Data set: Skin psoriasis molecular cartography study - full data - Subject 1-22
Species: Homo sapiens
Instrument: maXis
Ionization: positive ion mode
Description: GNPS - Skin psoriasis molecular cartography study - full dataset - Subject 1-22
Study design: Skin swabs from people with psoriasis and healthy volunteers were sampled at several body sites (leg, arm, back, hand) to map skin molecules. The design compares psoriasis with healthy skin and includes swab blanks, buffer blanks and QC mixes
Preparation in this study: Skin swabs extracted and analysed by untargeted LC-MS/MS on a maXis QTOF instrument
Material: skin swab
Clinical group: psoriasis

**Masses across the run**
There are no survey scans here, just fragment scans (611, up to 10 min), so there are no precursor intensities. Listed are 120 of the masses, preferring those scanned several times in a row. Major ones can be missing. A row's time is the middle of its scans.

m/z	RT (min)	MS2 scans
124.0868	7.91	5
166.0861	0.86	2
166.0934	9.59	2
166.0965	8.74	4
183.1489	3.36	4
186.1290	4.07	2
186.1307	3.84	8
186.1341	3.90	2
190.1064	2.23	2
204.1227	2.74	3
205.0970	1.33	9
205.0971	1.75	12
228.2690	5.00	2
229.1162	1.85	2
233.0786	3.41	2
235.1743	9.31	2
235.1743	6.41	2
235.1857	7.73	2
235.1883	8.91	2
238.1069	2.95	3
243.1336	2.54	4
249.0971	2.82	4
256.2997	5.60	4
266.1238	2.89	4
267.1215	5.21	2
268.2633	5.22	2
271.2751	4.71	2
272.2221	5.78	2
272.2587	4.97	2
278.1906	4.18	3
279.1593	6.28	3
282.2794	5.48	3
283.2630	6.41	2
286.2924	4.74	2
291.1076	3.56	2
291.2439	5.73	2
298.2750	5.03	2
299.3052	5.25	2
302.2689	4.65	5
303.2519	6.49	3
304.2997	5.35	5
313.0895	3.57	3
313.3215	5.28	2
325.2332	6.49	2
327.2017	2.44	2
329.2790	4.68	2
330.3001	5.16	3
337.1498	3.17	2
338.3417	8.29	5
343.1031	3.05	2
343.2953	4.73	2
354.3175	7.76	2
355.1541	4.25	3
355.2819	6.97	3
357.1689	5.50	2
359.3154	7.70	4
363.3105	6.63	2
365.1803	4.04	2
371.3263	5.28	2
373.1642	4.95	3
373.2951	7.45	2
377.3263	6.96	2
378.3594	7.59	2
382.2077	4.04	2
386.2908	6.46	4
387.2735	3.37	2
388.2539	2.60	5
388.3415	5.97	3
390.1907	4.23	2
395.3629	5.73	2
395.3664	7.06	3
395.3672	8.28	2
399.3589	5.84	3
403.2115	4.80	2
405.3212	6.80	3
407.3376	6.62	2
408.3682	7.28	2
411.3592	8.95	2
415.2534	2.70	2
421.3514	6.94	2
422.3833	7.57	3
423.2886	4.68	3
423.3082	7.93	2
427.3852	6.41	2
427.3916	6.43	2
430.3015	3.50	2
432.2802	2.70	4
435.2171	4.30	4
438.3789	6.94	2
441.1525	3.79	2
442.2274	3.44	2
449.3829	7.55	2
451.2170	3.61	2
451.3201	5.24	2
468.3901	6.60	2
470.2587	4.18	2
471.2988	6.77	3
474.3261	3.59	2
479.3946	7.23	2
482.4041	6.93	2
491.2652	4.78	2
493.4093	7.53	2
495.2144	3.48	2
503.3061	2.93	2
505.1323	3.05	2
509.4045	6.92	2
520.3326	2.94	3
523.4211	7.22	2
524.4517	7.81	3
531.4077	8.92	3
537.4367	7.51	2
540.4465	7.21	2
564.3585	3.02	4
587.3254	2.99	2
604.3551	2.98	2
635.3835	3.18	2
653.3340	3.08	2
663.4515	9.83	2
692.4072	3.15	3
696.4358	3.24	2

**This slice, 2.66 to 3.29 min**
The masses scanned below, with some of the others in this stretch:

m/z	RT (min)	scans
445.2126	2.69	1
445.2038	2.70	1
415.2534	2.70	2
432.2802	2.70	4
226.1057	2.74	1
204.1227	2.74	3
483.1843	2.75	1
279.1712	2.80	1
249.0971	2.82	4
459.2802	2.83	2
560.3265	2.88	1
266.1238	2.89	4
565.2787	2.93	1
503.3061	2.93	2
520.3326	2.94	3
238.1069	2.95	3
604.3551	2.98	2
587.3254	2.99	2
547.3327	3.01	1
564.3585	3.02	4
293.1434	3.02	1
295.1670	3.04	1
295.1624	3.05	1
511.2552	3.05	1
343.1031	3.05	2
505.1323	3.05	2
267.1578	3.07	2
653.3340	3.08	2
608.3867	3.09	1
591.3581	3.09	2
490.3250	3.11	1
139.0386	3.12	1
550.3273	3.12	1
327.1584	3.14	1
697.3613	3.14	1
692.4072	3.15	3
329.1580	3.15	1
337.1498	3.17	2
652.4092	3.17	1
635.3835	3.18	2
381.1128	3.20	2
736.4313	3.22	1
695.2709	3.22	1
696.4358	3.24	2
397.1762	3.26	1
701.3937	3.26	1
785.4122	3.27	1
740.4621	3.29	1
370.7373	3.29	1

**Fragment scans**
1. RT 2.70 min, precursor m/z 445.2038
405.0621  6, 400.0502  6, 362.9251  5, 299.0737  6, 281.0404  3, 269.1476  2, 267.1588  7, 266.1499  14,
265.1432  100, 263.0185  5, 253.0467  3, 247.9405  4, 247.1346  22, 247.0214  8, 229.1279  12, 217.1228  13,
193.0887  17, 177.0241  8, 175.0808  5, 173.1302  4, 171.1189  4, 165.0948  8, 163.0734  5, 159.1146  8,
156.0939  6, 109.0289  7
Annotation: C21H33O10+; most likely C21H32O10 as [M+H]+. No structure assigned. This scan alone may not settle the call.
Possible structures for C21H32O10 [M+H]+ (probability):
- 29% dihydrophaseic acid 4-O-glucoside, CC(C=CC1(O)C2(C)COC1(C)CC(OC1OC(CO)C(O)C(O)C1O)C2)=CC(=O)O
- 71% none of these
Peaks:
- 109.0289 = C6H5O2+
- 217.1228 = C14H17O2+
- 247.1346 = C15H19O3+
- 265.1432 = C15H21O4+
- 266.1499 = C15H22O4+•
- 267.1588 = C15H23O4+
- 299.0737 = C13H15O8+

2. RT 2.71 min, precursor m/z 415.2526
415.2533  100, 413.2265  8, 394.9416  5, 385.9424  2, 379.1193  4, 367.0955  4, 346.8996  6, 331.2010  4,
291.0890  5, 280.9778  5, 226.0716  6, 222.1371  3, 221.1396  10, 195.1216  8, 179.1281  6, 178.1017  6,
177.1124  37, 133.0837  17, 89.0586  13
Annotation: Likely Nonaethylene glycol, OCCOCCOCCOCCOCCOCCOCCOCCOCCO (C18H38O10, [M+H]+).
Possible structures for C18H38O10 [M+H]+ (probability):
- 71% Nonaethylene glycol, OCCOCCOCCOCCOCCOCCOCCOCCOCCO
- 3% OCCOCCOCCOCC(COCCO)COCCOCCOCCO
- 3% OCCOCCOCCOCCOCCOCC(O)CCC(CO)(CO)CO
- 23% none of these
Peaks:
- 89.0586 = C4H9O2+ (*CCOCCO)
- 177.1124 = C8H17O4+ (*CCOCCOCCOCCO)
- 179.1281 = C8H19O4+ (*CCOCCOCCOCCO)
- 195.1216 = C8H19O5+ (*OCCOCCOCCOCCO)
- 221.1396 = C10H21O5+ (*CCOCCOCCOCCOCCO)
- 415.2533 = C18H39O10+ (precursor)

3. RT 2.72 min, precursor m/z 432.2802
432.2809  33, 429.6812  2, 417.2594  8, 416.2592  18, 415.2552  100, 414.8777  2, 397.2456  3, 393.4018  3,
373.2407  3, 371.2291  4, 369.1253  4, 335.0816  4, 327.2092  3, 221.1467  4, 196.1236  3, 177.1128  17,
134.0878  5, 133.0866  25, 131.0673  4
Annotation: Comes out with scan 2, and together they fit one molecule, C18H38O10, as [M+H]+ there and [M+NH4]+ here. The ion is then C18H42NO10+.
Peaks:
- 133.0866 = C6H13O3+
- 177.1128 = C8H17O4+
- 371.2291 = C16H35O9+ loss of C2H7NO
- 415.2552 = C18H39O10+ loss of NH3
- 432.2809 = C18H42NO10+ (precursor)

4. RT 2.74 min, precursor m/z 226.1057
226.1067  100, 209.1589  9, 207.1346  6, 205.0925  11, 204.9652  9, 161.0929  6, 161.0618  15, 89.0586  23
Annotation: Composition C9H17NNaO4+; not identified further. Another ion of the same compound would help confirm this.

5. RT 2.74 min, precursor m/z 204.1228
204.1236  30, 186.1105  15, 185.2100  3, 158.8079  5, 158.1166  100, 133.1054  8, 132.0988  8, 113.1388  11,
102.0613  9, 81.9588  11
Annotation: Composition C9H18NO4+; not identified further. Class: Carboxylic acids and derivatives. This scan alone may not settle the call.
Peaks:
- 158.1166 = C8H16NO2+ loss of CH2O2
- 204.1236 = C9H18NO4+ (precursor)

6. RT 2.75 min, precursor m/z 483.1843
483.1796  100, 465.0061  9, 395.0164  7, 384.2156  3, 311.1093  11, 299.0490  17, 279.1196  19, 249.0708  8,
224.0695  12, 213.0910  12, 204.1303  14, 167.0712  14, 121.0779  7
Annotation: C21H32NaO11+; most likely C21H32O11 as [M+Na]+. No structure assigned. Another ion of the same compound would help confirm this.
Peaks:
- 167.0712 = C9H11O3+
- 213.0910 = C14H13O2+
- 279.1196 = C13H20NaO5+
- 311.1093 = C13H20NaO7+
- 483.1796 = C21H32NaO11+ (precursor)

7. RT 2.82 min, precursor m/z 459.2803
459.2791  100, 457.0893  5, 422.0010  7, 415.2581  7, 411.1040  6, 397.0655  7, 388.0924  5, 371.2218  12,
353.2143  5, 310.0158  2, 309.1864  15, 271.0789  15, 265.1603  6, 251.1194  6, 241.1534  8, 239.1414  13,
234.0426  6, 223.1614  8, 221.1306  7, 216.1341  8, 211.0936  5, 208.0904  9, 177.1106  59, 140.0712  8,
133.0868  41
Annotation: Likely decaethylene glycol, OCCOCCOCCOCCOCCOCCOCCOCCOCCOCCO (C20H42O11, [M+H]+). Class: Organooxygen compounds.
Possible structures for C20H42O11 [M+H]+ (probability):
- 76% decaethylene glycol, OCCOCCOCCOCCOCCOCCOCCOCCOCCOCCO
- 24% none of these
Peaks:
- 133.0868 = C6H13O3+ (*CCOCCOCCO)
- 177.1106 = C8H17O4+ (*CCOCCOCCOCCO)
- 221.1306 = C17H17+
- 239.1414 = C17H19O+
- 353.2143 = C16H33O8+ (*CCOCCOCCOCCOCCOCCOCCOCCO)
- 459.2791 = C20H43O11+ (precursor)

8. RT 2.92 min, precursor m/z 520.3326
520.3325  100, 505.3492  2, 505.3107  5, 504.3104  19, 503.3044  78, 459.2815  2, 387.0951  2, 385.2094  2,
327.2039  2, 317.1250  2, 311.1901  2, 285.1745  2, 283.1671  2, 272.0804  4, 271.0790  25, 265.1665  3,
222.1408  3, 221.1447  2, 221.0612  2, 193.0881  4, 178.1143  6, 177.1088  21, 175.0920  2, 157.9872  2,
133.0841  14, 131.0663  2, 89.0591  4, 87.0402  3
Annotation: [M+NH4]+ of C22H46O12; a weak lead is undecaethylene glycol, OCCOCCOCCOCCOCCOCCOCCOCCOCCOCCOCCO or something close to it. This scan alone may not settle the call.
Possible structures for C22H46O12 [M+NH4]+ (probability):
- 30% undecaethylene glycol, OCCOCCOCCOCCOCCOCCOCCOCCOCCOCCOCCO
- 70% none of these
Peaks:
- 89.0591 = C4H9O2+
- 271.0790 = C12H15O7+
- 503.3044 = C22H47O12+ loss of NH3
- 520.3325 = C22H50NO12+ (precursor)

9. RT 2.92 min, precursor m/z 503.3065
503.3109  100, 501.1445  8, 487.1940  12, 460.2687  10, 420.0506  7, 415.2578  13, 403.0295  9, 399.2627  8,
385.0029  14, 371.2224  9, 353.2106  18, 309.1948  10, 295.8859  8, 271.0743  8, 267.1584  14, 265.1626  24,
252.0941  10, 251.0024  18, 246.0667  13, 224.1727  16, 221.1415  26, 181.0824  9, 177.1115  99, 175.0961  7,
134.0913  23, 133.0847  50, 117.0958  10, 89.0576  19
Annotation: Elutes with scan 8, and together they fit one molecule, C22H46O12, as [M+NH4]+ there and [M+H]+ here. From this scan alone: Formula: undetermined. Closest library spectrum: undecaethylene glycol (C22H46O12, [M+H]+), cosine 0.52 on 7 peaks; too weak to name it.

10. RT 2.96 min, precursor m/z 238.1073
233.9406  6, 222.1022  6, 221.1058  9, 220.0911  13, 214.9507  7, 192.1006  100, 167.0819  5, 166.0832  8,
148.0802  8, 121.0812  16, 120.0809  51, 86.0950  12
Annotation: [M+H]+ of C12H15NO4; a weak lead is N-lactoyl-phenylalanine, CC(O)C(=O)NC(Cc1ccccc1)C(=O)O or something close to it. Class: Carboxylic acids and derivatives. This scan alone may not settle the call.
Possible structures for C12H15NO4 [M+H]+ (probability):
- 17% N-lactoyl-phenylalanine, CC(O)C(=O)NC(Cc1ccccc1)C(=O)O
- 83% none of these
Peaks:
- 120.0809 = C8H10N+
- 192.1006 = C11H14NO2+ loss of CH2O2

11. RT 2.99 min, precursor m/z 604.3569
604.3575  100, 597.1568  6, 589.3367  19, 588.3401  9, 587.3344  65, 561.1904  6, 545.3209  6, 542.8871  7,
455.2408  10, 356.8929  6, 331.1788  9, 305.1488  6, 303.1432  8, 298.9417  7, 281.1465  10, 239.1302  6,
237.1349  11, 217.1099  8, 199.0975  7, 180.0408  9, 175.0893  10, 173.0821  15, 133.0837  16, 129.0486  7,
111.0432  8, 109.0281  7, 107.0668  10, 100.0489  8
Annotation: Tentative composition C26H54NO14+. This scan alone may not settle the call.

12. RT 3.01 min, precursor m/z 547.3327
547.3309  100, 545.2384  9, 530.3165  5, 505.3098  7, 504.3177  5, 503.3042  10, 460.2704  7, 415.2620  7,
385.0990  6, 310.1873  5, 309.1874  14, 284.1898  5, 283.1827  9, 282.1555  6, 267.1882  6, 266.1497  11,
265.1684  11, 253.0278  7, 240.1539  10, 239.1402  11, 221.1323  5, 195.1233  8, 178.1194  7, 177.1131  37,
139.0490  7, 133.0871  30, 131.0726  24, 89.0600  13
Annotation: Composition C24H51O13+; not identified further. This scan alone may not settle the call.

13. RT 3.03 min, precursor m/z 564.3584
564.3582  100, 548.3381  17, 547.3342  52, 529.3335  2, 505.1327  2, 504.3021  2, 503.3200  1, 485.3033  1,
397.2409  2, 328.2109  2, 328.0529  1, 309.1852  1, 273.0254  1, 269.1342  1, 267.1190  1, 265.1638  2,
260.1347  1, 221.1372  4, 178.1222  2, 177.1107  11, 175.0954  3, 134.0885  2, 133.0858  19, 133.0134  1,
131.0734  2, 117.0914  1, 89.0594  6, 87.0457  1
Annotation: Likely dodecaethylene glycol, OCCOCCOCCOCCOCCOCCOCCOCCOCCOCCOCCOCCO (C24H50O13, [M+NH4]+). Class: Organooxygen compounds.
Possible structures for C24H50O13 [M+NH4]+ (probability):
- 81% dodecaethylene glycol, OCCOCCOCCOCCOCCOCCOCCOCCOCCOCCOCCOCCO
- 19% none of these
Peaks:
- 89.0594 = C4H9O2+ (*CCOCCO)
- 133.0858 = C6H13O3+ (*CCOCCOCCO)
- 175.0954 = C8H15O4+
- 177.1107 = C8H17O4+ (*CCOCCOCCOCCO)
- 221.1372 = C10H21O5+ (*CCOCCOCCOCCOCCO)
- 265.1638 = C12H25O6+ (*CCOCCOCCOCCOCCOCCO)
- 547.3342 = C24H51O13+ loss of NH3
- 564.3582 = C24H54NO13+ (precursor)

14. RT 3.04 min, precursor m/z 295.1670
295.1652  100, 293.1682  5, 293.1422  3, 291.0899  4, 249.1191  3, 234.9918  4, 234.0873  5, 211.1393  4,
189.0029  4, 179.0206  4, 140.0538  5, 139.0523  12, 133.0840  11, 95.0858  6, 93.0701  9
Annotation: Tentative composition C15H23N2O4+. This scan alone may not settle the call.

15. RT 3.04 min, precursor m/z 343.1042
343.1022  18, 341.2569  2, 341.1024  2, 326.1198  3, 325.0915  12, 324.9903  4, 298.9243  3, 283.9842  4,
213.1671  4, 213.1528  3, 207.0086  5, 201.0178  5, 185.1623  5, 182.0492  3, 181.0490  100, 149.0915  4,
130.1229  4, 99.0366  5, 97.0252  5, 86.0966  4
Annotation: Composition C15H19O9+; not identified further. This scan alone may not settle the call.
Possible structures for C15H20O10 [M+H-H2O]+ (probability):
- 25% COc1cc(C(=O)OCC2OC(O)C(O)C(O)C2O)cc(OC)c1O
- 5% Benzoic acid + 1O, 2MeO, O-Hex, COc1cc(C(=O)OC2OC(CO)C(O)C(O)C2O)cc(OC)c1O
- 70% none of these
Peaks:
- 181.0490 = C9H9O4+
- 325.0915 = C15H17O8+ loss of H2O
- 343.1022 = C15H19O9+ (precursor)

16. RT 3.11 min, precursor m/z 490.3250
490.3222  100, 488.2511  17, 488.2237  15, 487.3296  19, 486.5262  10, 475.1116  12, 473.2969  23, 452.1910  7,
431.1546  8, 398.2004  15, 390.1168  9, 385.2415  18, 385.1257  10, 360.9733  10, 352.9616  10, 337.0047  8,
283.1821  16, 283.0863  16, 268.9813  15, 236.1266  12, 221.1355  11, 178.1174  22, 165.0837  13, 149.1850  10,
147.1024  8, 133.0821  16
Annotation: Tentative composition C21H48NO11+. This scan alone may not settle the call.

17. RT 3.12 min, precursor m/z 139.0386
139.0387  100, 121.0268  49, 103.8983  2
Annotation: Composition C7H7O3+; not identified further. This scan alone may not settle the call.

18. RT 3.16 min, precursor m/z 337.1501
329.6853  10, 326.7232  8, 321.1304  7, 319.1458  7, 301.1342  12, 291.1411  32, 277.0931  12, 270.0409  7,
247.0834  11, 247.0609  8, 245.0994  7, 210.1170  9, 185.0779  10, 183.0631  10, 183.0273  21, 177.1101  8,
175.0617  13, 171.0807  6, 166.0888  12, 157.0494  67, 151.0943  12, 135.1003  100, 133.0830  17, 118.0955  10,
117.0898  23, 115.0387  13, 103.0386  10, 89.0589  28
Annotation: [M+H]+ of C14H24O9; best candidate, uncertain: CCOCCOCCOC(=O)CC(O)(CC(=O)OCC)C(=O)O. Class: Carboxylic acids and derivatives.
Possible structures for C14H24O9 [M+H]+ (probability):
- 67% CCOCCOCCOC(=O)CC(O)(CC(=O)OCC)C(=O)O
- 33% none of these
Peaks:
- 89.0589 = C4H9O2+
- 103.0386 = C4H7O3+
- 115.0387 = C5H7O3+
- 117.0898 = C6H13O2+
- 135.1003 = C6H15O3+
- 157.0494 = C7H9O4+
- 171.0807 = C12H11O+
- 183.0273 = C8H7O5+
- 277.0931 = C11H17O8+ loss of C3H8O

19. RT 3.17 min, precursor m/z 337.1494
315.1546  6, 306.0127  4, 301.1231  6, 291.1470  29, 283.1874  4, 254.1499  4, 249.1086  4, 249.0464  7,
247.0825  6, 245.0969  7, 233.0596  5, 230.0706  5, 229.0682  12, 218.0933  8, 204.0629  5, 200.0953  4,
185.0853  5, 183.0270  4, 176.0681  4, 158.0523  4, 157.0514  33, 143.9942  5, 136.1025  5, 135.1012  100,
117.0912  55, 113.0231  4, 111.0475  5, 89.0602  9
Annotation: Tentative composition C14H25O9+. Another ion of the same compound would help confirm this.
Peaks:
- 89.0602 = C4H9O2+
- 117.0912 = C6H13O2+
- 135.1012 = C6H15O3+
- 247.0825 = C10H15O7+ loss of C4H10O2

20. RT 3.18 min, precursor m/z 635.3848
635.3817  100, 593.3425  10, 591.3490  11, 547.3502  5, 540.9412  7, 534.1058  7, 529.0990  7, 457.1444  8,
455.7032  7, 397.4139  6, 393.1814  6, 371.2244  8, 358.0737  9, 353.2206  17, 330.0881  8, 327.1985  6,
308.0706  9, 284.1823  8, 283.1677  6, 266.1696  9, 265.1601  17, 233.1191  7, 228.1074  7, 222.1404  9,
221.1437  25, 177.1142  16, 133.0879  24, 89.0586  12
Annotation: Tentative composition C28H59O15+. This scan alone may not settle the call.

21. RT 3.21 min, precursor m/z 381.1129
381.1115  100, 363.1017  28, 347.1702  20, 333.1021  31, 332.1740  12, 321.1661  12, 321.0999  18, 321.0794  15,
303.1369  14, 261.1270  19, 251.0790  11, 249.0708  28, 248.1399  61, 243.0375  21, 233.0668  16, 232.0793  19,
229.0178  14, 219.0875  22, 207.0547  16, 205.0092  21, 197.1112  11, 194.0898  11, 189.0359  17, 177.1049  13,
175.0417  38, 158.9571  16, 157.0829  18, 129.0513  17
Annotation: Elutes with scan 18, and together they fit one molecule, C14H24O9, as [M+H]+ there and [M+2Na-H]+ here. From this scan alone: Mass differences fit H2O to 363.1017, C5H8O4 to 249.0708. Formula: undetermined. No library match.

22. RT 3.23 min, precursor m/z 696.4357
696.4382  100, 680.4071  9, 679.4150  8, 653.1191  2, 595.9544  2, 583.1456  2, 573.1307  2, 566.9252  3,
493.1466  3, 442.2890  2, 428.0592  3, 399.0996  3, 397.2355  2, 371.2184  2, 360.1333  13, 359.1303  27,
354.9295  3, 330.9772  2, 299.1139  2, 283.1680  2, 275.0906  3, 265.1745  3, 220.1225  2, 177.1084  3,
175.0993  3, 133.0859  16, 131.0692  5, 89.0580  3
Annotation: Tentative composition C30H66NO16+.

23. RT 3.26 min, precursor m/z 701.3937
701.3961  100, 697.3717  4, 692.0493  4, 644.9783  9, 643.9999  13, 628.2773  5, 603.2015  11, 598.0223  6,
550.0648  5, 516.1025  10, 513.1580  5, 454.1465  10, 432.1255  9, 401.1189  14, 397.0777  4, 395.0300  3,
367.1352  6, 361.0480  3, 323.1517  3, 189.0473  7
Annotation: Tentative composition C30H62NaO16+. Another ion of the same compound would help confirm this.

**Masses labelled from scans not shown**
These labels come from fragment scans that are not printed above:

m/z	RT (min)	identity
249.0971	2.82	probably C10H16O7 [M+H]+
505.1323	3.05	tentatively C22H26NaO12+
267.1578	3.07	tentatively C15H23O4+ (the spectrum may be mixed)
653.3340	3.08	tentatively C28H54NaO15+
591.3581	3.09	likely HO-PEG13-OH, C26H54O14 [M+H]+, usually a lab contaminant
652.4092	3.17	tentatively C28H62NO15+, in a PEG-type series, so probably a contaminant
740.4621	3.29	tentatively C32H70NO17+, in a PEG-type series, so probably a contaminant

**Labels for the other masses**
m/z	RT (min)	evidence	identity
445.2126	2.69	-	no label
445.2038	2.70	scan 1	probably C21H32O10 [M+H]+
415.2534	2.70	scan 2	likely Nonaethylene glycol, C18H38O10 [M+H]+, usually a lab contaminant
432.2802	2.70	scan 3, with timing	probably [M+NH4]+ of the molecule that gives 415.2534 (likely Nonaethylene glycol), usually a lab contaminant
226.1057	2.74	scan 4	probably C9H17NNaO4+
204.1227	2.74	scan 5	probably C9H18NO4+
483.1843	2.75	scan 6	probably C21H32O11 [M+Na]+
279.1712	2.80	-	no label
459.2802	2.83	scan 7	likely decaethylene glycol, C20H42O11 [M+H]+, usually a lab contaminant
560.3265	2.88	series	likely an ethoxylated polymer, in a series with steps of C2H4O
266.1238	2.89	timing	probably [M+NH4]+ of the molecule that gives 249.0971 (C10H16O7)
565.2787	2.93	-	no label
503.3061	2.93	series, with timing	probably [M+H]+ of the molecule that gives 520.3326 (tentatively undecaethylene glycol or an isomer), usually a lab contaminant
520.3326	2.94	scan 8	tentatively undecaethylene glycol or an isomer, C22H46O12 [M+NH4]+, usually a lab contaminant
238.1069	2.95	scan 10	tentatively N-lactoyl-phenylalanine or an isomer, C12H15NO4 [M+H]+
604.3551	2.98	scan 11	tentatively C26H54NO14+, in a PEG-type series, so probably a contaminant
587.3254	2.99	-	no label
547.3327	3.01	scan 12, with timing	probably [M+H]+ of the molecule that gives 564.3585 (likely dodecaethylene glycol), usually a lab contaminant
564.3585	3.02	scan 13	likely dodecaethylene glycol, C24H50O13 [M+NH4]+, usually a lab contaminant
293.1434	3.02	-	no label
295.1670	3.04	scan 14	tentatively C15H23N2O4+
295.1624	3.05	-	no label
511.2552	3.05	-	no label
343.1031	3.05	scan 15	probably C15H19O9+
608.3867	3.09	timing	probably [M+NH4]+ of the molecule that gives 591.3581 (likely HO-PEG13-OH), usually a lab contaminant
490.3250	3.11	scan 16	tentatively C21H48NO11+
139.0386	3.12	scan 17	probably C7H7O3+
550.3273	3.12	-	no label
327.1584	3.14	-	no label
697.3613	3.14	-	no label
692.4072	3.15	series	likely an ethoxylated polymer, in a series with steps of C2H4O
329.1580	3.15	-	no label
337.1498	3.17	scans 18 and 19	tentatively CCOCCOCCOC(=O)CC(O)(CC(=O)OCC)C(=O)O, C14H24O9 [M+H]+
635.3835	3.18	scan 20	tentatively C28H59O15+, in a PEG-type series, so probably a contaminant
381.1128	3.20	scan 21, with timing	probably [M+2Na-H]+ of the molecule that gives 337.1498 (tentatively CCOCCOCCOC(=O)CC(O)(CC(=O)OCC)C(=O)O)
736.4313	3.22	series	likely an ethoxylated polymer, in a series with steps of C2H4O
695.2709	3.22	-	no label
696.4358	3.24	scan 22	tentatively C30H66NO16+, in a PEG-type series, so probably a contaminant
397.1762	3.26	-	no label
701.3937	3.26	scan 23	tentatively C30H62NaO16+
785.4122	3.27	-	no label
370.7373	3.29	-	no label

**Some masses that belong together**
- At 2.70 min, 2 masses probably come from one molecule, likely Nonaethylene glycol (C18H38O10), usually a lab contaminant: 415.2534 [M+H]+ and 432.2802 [M+NH4]+.
- At 2.82 min, 2 masses probably come from one molecule, C10H16O7: 249.0971 [M+H]+ and 266.1238 [M+NH4]+.
- At 2.94 min, 2 masses probably come from one molecule, tentatively undecaethylene glycol or an isomer (C22H46O12), usually a lab contaminant: 520.3326 [M+NH4]+ and 503.3061 [M+H]+.
- At 3.02 min, 2 masses probably come from one molecule, likely dodecaethylene glycol (C24H50O13), usually a lab contaminant: 564.3585 [M+NH4]+ and 547.3327 [M+H]+.
- At 3.09 min, 2 masses probably come from one molecule, likely HO-PEG13-OH (C26H54O14), usually a lab contaminant: 591.3581 [M+H]+ and 608.3867 [M+NH4]+.
- At 3.17 min, 2 masses probably come from one molecule, tentatively CCOCCOCCOC(=O)CC(O)(CC(=O)OCC)C(=O)O (C14H24O9): 337.1498 [M+H]+ and 381.1128 [M+2Na-H]+.